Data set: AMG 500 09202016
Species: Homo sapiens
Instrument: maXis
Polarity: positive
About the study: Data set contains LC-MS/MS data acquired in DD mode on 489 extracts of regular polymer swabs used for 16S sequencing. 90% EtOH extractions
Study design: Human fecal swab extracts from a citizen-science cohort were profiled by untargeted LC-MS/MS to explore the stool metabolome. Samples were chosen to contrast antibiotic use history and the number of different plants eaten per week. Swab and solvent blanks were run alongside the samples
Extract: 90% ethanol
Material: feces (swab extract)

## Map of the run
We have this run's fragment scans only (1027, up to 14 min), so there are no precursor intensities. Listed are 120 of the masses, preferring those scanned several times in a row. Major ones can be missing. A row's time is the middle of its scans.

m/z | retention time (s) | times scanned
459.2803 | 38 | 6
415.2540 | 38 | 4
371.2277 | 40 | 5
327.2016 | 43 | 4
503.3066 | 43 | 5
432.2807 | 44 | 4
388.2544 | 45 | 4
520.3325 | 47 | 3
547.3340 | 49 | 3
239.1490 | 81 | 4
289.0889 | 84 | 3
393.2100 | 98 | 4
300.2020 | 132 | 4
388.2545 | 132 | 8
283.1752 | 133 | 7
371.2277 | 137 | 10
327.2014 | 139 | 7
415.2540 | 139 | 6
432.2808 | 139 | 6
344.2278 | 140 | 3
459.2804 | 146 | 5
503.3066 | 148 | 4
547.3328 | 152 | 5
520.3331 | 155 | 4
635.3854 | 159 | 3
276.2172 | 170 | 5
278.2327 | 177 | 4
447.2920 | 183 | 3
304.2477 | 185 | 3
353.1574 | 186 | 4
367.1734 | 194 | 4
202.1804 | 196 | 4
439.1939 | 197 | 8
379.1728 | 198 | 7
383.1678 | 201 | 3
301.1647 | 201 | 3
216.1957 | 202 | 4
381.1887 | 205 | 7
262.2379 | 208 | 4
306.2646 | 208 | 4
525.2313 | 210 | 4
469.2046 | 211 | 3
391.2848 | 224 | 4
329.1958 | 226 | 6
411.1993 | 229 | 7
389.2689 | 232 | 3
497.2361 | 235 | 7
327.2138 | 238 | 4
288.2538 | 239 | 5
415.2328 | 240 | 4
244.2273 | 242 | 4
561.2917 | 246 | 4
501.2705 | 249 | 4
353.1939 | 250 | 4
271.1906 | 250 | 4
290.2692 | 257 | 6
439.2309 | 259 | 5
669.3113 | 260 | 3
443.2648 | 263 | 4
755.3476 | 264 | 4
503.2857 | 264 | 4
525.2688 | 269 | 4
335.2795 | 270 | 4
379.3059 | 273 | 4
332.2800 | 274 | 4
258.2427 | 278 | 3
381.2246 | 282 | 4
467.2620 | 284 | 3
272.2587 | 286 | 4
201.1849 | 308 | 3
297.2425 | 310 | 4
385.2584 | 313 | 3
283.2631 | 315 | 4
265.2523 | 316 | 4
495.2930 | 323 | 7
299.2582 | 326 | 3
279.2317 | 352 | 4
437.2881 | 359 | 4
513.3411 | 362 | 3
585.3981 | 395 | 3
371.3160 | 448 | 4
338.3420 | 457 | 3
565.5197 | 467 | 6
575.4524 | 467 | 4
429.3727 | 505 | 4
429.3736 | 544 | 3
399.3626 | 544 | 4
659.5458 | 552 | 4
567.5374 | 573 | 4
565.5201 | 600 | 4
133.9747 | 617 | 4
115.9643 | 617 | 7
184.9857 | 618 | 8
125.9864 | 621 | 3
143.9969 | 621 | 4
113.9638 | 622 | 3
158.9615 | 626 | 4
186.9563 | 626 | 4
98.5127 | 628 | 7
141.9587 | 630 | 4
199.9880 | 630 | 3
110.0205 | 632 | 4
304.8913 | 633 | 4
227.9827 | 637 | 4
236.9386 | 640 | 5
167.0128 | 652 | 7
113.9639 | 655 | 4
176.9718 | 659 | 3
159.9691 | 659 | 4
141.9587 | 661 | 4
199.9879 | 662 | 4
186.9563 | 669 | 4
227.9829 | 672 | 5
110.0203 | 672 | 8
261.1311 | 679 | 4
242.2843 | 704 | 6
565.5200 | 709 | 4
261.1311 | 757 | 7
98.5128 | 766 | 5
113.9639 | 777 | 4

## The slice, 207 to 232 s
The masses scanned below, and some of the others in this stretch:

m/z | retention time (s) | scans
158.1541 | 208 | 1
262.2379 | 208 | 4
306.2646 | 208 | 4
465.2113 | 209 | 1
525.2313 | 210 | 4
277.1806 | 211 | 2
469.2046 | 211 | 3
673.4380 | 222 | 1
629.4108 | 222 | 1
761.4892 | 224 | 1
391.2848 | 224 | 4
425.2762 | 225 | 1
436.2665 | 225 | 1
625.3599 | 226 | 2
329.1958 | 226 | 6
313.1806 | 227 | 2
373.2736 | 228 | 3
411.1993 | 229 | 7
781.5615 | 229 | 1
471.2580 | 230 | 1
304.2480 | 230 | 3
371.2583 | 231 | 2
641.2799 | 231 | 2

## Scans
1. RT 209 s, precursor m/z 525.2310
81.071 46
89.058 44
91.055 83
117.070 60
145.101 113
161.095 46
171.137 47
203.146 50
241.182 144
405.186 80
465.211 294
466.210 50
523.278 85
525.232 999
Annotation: Best ion formula, uncertain: C24H38NaO11+.
Peaks: 81.071: C6H9+; 91.055: C7H7+; 117.070: C9H9+; 145.101: C11H13+; 171.137: C10H19O2+; 405.186: C20H30NaO7+ loss of C4H8O4; 465.211: C22H34NaO9+ loss of C2H4O2; 525.232: precursor

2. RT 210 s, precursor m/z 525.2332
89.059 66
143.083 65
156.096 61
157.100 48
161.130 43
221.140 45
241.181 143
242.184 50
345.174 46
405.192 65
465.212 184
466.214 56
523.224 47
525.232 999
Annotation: Best ion formula, uncertain: C24H38NaO11+. This scan alone may not settle the call.
Peaks: 89.059: C4H9O2+; 241.181: C14H25O3+; 345.174: C13H29O10+ loss of C11H9NaO; 405.192: C22H29O7+; 525.232: precursor

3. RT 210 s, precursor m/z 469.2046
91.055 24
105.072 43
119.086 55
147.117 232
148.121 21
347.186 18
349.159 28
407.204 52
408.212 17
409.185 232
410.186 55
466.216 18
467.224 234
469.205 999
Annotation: Best ion formula, uncertain: C21H34NaO10+. This ion alone may not settle the call.
Peaks: 91.055: C7H7+; 119.086: C9H11+; 147.117: C11H15+; 347.186: C20H27O5+; 407.204: C20H32NaO7+ loss of CH2O3; 409.185: C19H30NaO8+ loss of C2H4O2; 469.205: precursor

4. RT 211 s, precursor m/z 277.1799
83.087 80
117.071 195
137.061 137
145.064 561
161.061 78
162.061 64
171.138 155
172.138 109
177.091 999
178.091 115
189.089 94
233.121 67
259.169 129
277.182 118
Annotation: Likely 6-Gingerol, CCCCCC(O)CC(=O)CCc1ccc(O)c(OC)c1 (C17H26O4, [M+H-H2O]+).
Chance of each structure for C17H26O4 [M+H-H2O]+: 0.70 6-Gingerol, CCCCCC(O)CC(=O)CCc1ccc(O)c(OC)c1; 0.30 not listed
Peaks: 83.087: C6H11+ loss of C11H14O3; 145.064: C10H9O+ loss of C7H16O2; 161.061: C10H9O2+ loss of C7H16O; 171.138: C10H19O2+ from *CCC(=O)CC(O)CCCCC; 177.091: C11H13O2+ loss of C6H12O; 259.169: C17H23O2+ loss of H2O; 277.182: precursor

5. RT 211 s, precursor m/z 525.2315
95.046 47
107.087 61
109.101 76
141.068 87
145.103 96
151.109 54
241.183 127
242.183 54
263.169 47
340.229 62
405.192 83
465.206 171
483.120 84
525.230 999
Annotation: Best ion formula, uncertain: C24H38NaO11+. This scan alone may not settle the call.

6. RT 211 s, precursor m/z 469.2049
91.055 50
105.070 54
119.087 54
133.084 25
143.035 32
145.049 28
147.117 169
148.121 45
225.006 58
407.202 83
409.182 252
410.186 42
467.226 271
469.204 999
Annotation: Best ion formula, uncertain: C21H34NaO10+. This ion alone may not settle the call.
Peaks: 91.055: C7H7+; 105.070: C8H9+; 143.035: C6H7O4+; 145.049: C6H9O4+; 147.117: C11H15+; 407.202: C20H32NaO7+ loss of CH2O3; 409.182: C19H30NaO8+ loss of C2H4O2; 469.204: precursor

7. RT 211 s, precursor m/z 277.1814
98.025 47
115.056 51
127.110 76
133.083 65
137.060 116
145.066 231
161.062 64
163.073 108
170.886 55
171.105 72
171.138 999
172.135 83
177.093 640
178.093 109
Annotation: Likely 6-Gingerol, CCCCCC(O)CC(=O)CCc1ccc(O)c(OC)c1 (C17H26O4, [M+H-H2O]+). This scan alone may not settle the call.
Chance of each structure for C17H26O4 [M+H-H2O]+: 0.71 6-Gingerol, CCCCCC(O)CC(=O)CCc1ccc(O)c(OC)c1; 0.29 not listed
Peaks: 137.060: C8H9O2+ loss of C9H16O; 171.138: C10H19O2+ from *CCC(=O)CC(O)CCCCC

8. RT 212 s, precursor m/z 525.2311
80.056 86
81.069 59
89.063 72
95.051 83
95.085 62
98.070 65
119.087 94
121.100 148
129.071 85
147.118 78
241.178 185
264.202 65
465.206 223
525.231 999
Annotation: Best ion formula, uncertain: C24H38NaO11+. This scan alone may not settle the call.

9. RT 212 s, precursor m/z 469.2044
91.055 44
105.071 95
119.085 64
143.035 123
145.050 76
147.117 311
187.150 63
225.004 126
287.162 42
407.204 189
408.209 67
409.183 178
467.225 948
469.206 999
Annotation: Best ion formula, uncertain: C21H34NaO10+. This ion alone may not settle the call.
Peaks: 91.055: C7H7+; 105.071: C8H9+; 119.085: C9H11+; 143.035: C6H7O4+; 145.050: C6H9O4+; 147.117: C11H15+; 225.004: C9H5O7+; 287.162: C16H24NaO3+ loss of C5H10O7; 407.204: C20H32NaO7+ loss of CH2O3; 409.183: C19H30NaO8+ loss of C2H4O2; 469.206: precursor

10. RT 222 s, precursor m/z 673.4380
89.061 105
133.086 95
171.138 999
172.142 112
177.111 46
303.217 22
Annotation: Tentatively CCCCCCCC(=O)OCCOCCOCCOCCOCCOCCOCCOCCOCCOCCOCCOCCO (C32H64O14, [M+H]+).
Chance of each structure for C32H64O14 [M+H]+: 0.69 CCCCCCCC(=O)OCCOCCOCCOCCOCCOCCOCCOCCOCCOCCOCCOCCO; 0.08 CCCCC(CC)C(=O)OCCOCCOCCOCCOCCOCCOCCOCCOCCOCCOCCOCCO; 0.23 not listed
Peaks: 89.061: C4H9O2+; 133.086: C6H13O3+; 171.138: C10H19O2+; 177.111: C8H17O4+

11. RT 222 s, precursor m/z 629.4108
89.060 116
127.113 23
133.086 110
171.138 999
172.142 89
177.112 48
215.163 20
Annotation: Tentatively CCCCCCCC(=O)OCCOCCOCCOCCOCCOCCOCCOCCOCCOCCOCCO (C30H60O13, [M+H]+).
Chance of each structure for C30H60O13 [M+H]+: 0.68 CCCCCCCC(=O)OCCOCCOCCOCCOCCOCCOCCOCCOCCOCCOCCO; 0.07 CCCCC(CC)C(=O)OCCOCCOCCOCCOCCOCCOCCOCCOCCOCCOCCO; 0.25 not listed
Peaks: 89.060: C4H9O2+; 133.086: C6H13O3+; 171.138: C10H19O2+; 177.112: C8H17O4+

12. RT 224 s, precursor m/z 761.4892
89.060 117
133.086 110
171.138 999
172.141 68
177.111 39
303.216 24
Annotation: Tentatively CCCCCCCC(=O)OCCOCCOCCOCCOCCOCCOCCOCCOCCOCCOCCOCCOCCOCCO (C36H72O16, [M+H]+).
Chance of each structure for C36H72O16 [M+H]+: 0.70 CCCCCCCC(=O)OCCOCCOCCOCCOCCOCCOCCOCCOCCOCCOCCOCCOCCOCCO; 0.06 CCCCC(CC)C(=O)OCCOCCOCCOCCOCCOCCOCCOCCOCCOCCOCCOCCOCCOCCO; 0.24 not listed
Peaks: 89.060: C4H9O2+; 133.086: C6H13O3+; 171.138: C10H19O2+

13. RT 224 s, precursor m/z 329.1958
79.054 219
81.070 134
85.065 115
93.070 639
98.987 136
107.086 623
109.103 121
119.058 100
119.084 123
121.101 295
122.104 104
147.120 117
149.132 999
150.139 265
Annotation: Ion C17H29O6+, likely [M+H]+ of C17H28O6; structure open. This scan alone may not settle the call.
Peaks: 79.054: C6H7+; 81.070: C6H9+; 85.065: C5H9O+; 93.070: C7H9+; 107.086: C8H11+; 121.101: C9H13+; 149.132: C11H17+ loss of C6H12O6

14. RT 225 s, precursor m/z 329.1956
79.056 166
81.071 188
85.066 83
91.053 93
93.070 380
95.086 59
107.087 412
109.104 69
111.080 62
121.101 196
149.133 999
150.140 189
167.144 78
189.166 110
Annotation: Ion C17H29O6+, likely [M+H]+ of C17H28O6; structure open. Class: Carboxylic acids and derivatives.
Peaks: 81.071: C6H9+; 85.066: C5H9O+; 93.070: C7H9+; 95.086: C7H11+; 111.080: C7H11O+; 121.101: C9H13+; 149.133: C11H17+ loss of C6H12O6; 167.144: C11H19O+ loss of C6H10O5

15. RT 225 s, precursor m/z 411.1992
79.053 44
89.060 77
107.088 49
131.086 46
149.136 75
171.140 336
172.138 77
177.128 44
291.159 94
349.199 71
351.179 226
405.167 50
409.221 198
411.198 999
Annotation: Best ion formula, uncertain: C19H32NaO8+.

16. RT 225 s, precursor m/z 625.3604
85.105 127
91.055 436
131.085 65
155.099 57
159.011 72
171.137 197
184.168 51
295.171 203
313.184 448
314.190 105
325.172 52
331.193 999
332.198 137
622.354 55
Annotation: Best ion formula, uncertain: C34H57O6S2+. Class: Benzene and substituted derivatives.
Peaks: 91.055: C7H7+; 131.085: C10H11+; 159.011: C6H7O3S+; 171.137: C10H19O2+; 313.184: C17H29O3S+; 331.193: C17H31O4S+

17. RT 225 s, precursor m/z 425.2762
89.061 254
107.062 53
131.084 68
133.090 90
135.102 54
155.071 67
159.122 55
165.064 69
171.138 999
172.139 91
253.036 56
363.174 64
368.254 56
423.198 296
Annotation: By mass alone: 155.071 C8H11O3+, 135.102 C6H15O3+, 89.061 C4H9O2+. Possible markers: 89.061 (polyethylene glycol unit). Formula: undetermined. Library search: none.

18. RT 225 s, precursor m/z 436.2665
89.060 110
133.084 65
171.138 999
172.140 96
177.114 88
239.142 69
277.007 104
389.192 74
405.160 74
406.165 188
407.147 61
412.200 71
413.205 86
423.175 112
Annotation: By mass alone: 89.060 C4H9O2+. Formula: undetermined. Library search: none.

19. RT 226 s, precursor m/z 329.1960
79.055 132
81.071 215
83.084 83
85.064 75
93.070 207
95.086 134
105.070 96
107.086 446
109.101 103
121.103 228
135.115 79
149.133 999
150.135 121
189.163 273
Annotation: Ion C17H29O6+, likely [M+H]+ of C17H28O6; structure open.
Peaks: 79.055: C6H7+; 85.064: C5H9O+; 93.070: C7H9+; 95.086: C7H11+; 105.070: C8H9+; 107.086: C8H11+; 109.101: C8H13+; 149.133: C11H17+ loss of C6H12O6; 189.163: C14H21+ loss of C3H8O6

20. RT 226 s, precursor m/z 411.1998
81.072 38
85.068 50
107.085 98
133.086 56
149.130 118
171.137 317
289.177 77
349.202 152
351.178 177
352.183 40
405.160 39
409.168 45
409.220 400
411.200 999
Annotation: Ion C19H32NaO8+, likely [M+Na]+ of C19H32O8; structure open. This scan alone may not settle the call.
Peaks: 107.085: C8H11+; 133.086: C6H13O3+; 171.137: C10H19O2+; 289.177: C16H26NaO3+ loss of C3H6O5; 351.178: C17H28NaO6+ loss of C2H4O2; 411.200: precursor

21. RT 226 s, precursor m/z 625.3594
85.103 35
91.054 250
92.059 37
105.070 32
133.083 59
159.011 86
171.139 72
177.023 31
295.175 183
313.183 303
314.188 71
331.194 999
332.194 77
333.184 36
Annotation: Best ion formula, uncertain: C34H57O6S2+.
Peaks: 91.054: C7H7+; 159.011: C6H7O3S+; 171.139: C10H19O2+; 313.183: C17H29O3S+; 331.194: C17H31O4S+

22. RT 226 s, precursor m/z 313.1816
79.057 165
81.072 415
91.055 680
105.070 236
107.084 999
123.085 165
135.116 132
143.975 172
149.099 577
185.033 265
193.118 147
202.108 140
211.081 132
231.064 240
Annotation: The ion is C20H25O3+. This scan alone may not settle the call. Some main peaks are unassigned, so the spectrum may be mixed.

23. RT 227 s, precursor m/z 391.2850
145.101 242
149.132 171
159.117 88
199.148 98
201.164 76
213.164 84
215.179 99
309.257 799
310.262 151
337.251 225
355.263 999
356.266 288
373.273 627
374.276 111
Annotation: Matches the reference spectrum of 12-Ketolithocholic acid. Formula C24H38O4, ion [M+H]+, structure C(C)(CCC(=O)O)C1CCC2C3CCC4CC(O)CCC4(C)C3CC(=O)C12C.
Peaks: 145.101: C11H13+; 149.132: C11H17+; 159.117: C12H15+; 199.148: C15H19+ loss of C9H20O4; 201.164: C15H21+ loss of C9H18O4; 213.164: C16H21+ loss of C8H18O4; 215.179: C16H23+ loss of C8H16O4; 309.257: C23H33+; 337.251: C24H33O+ loss of 3 H2O; 355.263: C24H35O2+ loss of 2 H2O; 373.273: C24H37O3+ loss of H2O

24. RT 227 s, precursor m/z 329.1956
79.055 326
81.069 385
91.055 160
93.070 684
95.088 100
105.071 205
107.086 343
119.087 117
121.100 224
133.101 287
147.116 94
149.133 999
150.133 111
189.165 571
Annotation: Ion C17H29O6+, likely [M+H]+ of C17H28O6; structure open.
Peaks: 79.055: C6H7+; 81.069: C6H9+; 91.055: C7H7+; 93.070: C7H9+; 107.086: C8H11+; 121.100: C9H13+; 133.101: C10H13+ loss of C7H16O6; 147.116: C11H15+ loss of C6H14O6; 149.133: C11H17+ loss of C6H12O6; 189.165: C14H21+ loss of C3H8O6

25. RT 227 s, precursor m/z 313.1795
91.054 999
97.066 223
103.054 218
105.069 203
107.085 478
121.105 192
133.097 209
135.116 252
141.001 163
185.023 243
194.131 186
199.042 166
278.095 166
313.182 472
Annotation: Ion C20H25O3+, likely [M+H]+ of C20H24O3; structure open.

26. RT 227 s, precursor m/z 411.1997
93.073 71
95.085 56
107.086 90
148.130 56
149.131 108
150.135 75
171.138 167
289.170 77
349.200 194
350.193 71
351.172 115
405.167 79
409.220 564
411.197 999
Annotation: The ion is C19H32NaO8+. This scan alone may not settle the call.

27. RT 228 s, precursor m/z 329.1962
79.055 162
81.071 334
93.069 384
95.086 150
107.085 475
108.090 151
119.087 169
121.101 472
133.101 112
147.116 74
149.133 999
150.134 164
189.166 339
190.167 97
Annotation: Ion C17H29O6+, likely [M+H]+ of C17H28O6; structure open.
Peaks: 79.055: C6H7+; 93.069: C7H9+; 95.086: C7H11+; 107.085: C8H11+; 121.101: C9H13+; 133.101: C10H13+ loss of C7H16O6; 147.116: C11H15+ loss of C6H14O6; 149.133: C11H17+ loss of C6H12O6

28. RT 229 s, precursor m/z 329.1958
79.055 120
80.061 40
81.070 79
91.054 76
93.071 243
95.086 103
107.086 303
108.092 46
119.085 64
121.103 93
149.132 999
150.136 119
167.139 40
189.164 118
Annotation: Ion C17H29O6+, likely [M+H]+ of C17H28O6; structure open. Class: Carboxylic acids and derivatives.
Peaks: 79.055: C6H7+; 81.070: C6H9+; 91.054: C7H7+; 93.071: C7H9+; 95.086: C7H11+; 107.086: C8H11+; 119.085: C9H11+; 149.132: C11H17+ loss of C6H12O6; 189.164: C14H21+ loss of C3H8O6

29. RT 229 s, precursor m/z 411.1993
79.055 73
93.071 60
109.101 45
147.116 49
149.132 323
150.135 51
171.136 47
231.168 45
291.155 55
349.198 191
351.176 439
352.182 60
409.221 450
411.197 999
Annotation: Ion C19H32NaO8+, likely [M+Na]+ of C19H32O8; structure open.
Peaks: 79.055: C6H7+; 109.101: C8H13+; 147.116: C11H15+; 149.132: C11H17+; 291.155: C15H24NaO4+ loss of C4H8O4; 349.198: C18H30NaO5+ loss of CH2O3; 351.176: C17H28NaO6+ loss of C2H4O2; 411.197: precursor

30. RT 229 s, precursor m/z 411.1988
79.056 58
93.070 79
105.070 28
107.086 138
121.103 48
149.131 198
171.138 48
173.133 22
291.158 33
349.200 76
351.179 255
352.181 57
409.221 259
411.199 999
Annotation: Ion C19H32NaO8+, likely [M+Na]+ of C19H32O8; structure open.
Peaks: 93.070: C7H9+; 105.070: C8H9+; 107.086: C8H11+; 171.138: C10H19O2+; 173.133: C13H17+; 349.200: C18H30NaO5+ loss of CH2O3; 351.179: C17H28NaO6+ loss of C2H4O2; 411.199: precursor

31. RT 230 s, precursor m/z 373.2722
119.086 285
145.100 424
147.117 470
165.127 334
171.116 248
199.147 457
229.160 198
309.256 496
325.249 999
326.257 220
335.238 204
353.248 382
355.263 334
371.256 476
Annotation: Appears at about the same time as scan 23, and the two masses fit one molecule, C24H38O4, as [M+H]+ there and [M+H-H2O]+ here. That would make the ion C24H37O3+.

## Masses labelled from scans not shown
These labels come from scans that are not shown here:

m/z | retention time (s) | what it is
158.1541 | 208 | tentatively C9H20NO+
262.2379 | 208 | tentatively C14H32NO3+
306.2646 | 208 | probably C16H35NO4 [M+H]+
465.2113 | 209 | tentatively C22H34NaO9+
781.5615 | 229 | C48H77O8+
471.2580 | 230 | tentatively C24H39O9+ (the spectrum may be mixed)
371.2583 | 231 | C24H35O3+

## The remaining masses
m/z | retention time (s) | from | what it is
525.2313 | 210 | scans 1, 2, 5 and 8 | tentatively C24H38NaO11+
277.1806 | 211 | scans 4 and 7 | likely 6-Gingerol, C17H26O4 [M+H-H2O]+
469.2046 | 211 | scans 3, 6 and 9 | tentatively C21H34NaO10+
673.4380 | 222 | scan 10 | tentatively CCCCCCCC(=O)OCCOCCOCCOCCOCCOCCOCCOCCOCCOCCOCCOCCO, C32H64O14 [M+H]+, usually a lab contaminant
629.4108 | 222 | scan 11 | tentatively CCCCCCCC(=O)OCCOCCOCCOCCOCCOCCOCCOCCOCCOCCOCCO, C30H60O13 [M+H]+, usually a lab contaminant
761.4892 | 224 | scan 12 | tentatively CCCCCCCC(=O)OCCOCCOCCOCCOCCOCCOCCOCCOCCOCCOCCOCCOCCOCCO, C36H72O16 [M+H]+, usually a lab contaminant
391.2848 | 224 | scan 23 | putatively 12-Ketolithocholic acid, C24H38O4 [M+H]+
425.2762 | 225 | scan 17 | unknown
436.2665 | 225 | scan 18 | unknown
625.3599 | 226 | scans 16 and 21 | tentatively C34H57O6S2+
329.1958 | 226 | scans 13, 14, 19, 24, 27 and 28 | probably C17H28O6 [M+H]+
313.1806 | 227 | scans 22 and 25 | probably C20H24O3 [M+H]+
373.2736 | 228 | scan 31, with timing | probably [M+H-H2O]+ of the molecule that gives 391.2848 (putatively 12-Ketolithocholic acid)
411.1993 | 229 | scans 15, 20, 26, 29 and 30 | probably C19H32O8 [M+Na]+
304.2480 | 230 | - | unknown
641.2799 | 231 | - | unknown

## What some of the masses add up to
- At 224 s, 2 masses probably come from one molecule, putatively 12-Ketolithocholic acid (C24H38O4): 391.2848 [M+H]+ and 373.2736 [M+H-H2O]+.